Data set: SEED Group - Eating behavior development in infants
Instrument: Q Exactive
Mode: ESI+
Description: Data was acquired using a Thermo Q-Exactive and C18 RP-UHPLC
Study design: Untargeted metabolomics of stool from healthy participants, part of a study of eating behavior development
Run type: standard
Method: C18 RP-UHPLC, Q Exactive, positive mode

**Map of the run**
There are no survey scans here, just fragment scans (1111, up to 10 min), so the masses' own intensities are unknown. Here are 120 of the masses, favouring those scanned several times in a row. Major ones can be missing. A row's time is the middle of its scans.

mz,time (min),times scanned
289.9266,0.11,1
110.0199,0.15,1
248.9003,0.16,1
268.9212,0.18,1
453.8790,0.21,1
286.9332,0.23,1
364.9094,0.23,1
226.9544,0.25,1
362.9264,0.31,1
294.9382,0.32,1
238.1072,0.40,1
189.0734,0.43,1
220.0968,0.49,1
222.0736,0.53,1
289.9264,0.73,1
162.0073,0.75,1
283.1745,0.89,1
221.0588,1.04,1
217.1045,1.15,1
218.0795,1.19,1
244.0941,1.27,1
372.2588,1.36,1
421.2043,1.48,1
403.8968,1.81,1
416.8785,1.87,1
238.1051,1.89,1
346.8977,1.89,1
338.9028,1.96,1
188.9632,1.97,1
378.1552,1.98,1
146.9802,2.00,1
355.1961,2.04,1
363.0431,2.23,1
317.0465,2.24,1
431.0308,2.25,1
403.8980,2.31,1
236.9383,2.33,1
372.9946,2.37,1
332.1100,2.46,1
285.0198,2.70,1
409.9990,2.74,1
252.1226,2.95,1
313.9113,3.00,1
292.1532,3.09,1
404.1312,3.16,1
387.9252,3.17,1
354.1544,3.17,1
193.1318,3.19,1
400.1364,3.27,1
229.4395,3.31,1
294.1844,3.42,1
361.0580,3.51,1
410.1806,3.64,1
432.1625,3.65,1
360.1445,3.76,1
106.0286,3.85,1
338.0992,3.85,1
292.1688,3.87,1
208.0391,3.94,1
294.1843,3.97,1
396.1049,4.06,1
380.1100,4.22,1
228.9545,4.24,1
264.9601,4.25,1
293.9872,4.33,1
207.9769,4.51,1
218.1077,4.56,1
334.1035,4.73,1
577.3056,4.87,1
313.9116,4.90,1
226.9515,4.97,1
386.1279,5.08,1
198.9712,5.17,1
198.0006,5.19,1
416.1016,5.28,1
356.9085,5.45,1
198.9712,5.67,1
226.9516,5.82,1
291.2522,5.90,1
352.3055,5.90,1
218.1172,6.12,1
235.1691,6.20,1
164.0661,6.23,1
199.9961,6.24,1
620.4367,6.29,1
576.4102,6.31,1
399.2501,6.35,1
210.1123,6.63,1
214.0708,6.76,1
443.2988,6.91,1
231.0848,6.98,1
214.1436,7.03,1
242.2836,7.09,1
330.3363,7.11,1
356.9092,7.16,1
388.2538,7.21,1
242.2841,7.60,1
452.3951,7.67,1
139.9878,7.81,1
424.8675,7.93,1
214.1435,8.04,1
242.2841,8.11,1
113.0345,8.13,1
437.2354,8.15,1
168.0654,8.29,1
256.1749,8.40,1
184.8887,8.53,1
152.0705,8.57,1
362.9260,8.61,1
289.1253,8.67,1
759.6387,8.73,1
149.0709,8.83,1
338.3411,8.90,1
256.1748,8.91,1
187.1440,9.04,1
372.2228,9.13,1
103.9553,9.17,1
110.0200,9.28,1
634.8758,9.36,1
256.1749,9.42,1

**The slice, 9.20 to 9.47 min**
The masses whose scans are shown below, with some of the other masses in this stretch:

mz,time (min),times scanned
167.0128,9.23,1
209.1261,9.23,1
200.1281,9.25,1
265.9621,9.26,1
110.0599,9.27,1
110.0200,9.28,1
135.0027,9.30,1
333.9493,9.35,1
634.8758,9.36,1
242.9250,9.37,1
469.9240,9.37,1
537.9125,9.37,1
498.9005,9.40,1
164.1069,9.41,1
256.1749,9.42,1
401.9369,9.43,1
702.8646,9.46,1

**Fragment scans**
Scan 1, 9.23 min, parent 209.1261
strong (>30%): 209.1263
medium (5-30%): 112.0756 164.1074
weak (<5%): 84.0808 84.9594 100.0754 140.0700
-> Likely formula C9H18N2O2 ([M+Na]+, ion C9H18N2NaO2+). This ion alone may not settle the call.
Annotated peaks: 209.1263 precursor; 140.0700 C7H10NO2+; 112.0756 C6H10NO+ (C3H8NNaO lost); 100.0754 C5H10NO+ (C4H8NNaO lost); 84.0808 C5H10N+ (C4H8NNaO2 lost)

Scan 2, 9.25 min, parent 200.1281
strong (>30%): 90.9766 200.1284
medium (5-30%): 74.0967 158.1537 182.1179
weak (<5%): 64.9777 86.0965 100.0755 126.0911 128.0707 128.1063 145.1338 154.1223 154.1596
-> Tentative composition C10H18NO3+. Much of the strong signal is not assigned to this ion.

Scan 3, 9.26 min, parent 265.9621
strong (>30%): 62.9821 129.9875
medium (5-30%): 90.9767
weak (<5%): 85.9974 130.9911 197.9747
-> Likely inorganic or metal-containing ion.

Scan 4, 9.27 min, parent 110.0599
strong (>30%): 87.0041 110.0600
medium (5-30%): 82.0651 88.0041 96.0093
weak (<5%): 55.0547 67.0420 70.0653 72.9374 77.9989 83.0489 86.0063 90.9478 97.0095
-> Ion formula C6H8NO+; adduct and structure open. A better scan would help confirm this.

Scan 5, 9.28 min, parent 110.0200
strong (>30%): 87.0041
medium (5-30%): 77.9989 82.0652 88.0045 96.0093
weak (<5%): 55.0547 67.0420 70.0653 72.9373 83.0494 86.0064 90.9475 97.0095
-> Likely inorganic or metal-containing ion.

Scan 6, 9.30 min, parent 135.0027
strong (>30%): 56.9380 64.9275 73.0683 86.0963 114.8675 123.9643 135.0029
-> Likely inorganic or metal-containing ion.

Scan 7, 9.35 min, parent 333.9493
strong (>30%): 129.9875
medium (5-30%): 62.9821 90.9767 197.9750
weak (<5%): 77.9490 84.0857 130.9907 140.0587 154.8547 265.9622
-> Likely inorganic or metal-containing ion.

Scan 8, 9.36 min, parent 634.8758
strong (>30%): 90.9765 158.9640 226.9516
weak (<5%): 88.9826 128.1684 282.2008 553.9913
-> Likely salt cluster ion.

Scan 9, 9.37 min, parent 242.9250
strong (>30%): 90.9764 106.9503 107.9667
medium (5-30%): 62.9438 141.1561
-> Likely inorganic or metal-containing ion.

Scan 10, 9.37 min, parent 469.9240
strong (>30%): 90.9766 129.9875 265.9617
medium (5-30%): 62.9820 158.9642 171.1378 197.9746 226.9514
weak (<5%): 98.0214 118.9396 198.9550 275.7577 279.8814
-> Likely inorganic or metal-containing ion.

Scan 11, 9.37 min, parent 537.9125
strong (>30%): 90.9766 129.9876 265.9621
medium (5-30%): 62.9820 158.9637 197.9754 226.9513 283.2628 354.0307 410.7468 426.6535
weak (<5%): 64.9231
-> Likely inorganic or metal-containing ion.

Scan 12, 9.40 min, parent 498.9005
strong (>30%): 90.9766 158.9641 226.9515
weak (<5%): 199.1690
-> Likely salt cluster ion.

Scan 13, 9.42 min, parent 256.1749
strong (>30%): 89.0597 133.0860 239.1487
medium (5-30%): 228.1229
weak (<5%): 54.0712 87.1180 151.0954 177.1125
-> Likely pentaethylene glycol, OCCOCCOCCOCCOCCO or a close isomer (C10H22O6, [M+NH4]+). Likely class: Organooxygen compounds.
Annotated peaks: 239.1487 C10H23O6+ (NH3 lost); 177.1125 C8H17O4+; 151.0954 C6H15O4+ (C4H11NO2 lost); 133.0860 C6H13O3+; 89.0597 C4H9O2+
Structure candidates for C10H22O6 [M+NH4]+, most likely first: pentaethylene glycol, OCCOCCOCCOCCOCCO 46%; none of these 54%

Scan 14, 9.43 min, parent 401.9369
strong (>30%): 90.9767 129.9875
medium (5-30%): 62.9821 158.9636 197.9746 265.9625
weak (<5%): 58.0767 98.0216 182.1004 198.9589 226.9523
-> Likely inorganic or metal-containing ion.

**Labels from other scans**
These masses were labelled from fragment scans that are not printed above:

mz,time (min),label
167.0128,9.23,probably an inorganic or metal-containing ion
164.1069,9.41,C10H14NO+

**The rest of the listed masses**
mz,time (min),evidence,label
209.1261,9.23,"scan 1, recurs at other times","probably C9H18N2O2 [M+Na]+ (perhaps background, or a peak's tail)"
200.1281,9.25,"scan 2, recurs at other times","tentatively C10H18NO3+ (the spectrum may be mixed) (perhaps background, or a peak's tail)"
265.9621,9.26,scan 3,probably an inorganic or metal-containing ion
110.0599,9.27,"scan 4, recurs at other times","probably C6H8NO+ (perhaps background, or a peak's tail)"
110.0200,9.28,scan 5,probably an inorganic or metal-containing ion
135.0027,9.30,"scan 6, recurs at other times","probably an inorganic or metal-containing ion (perhaps background, or a peak's tail)"
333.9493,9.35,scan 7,probably an inorganic or metal-containing ion
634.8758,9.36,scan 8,probably a salt cluster ion
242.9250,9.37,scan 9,probably an inorganic or metal-containing ion
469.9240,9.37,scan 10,probably an inorganic or metal-containing ion
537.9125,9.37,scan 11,probably an inorganic or metal-containing ion
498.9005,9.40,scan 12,probably a salt cluster ion
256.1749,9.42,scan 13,"likely pentaethylene glycol or an isomer, C10H22O6 [M+NH4]+, usually a lab contaminant"
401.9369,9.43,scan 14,probably an inorganic or metal-containing ion
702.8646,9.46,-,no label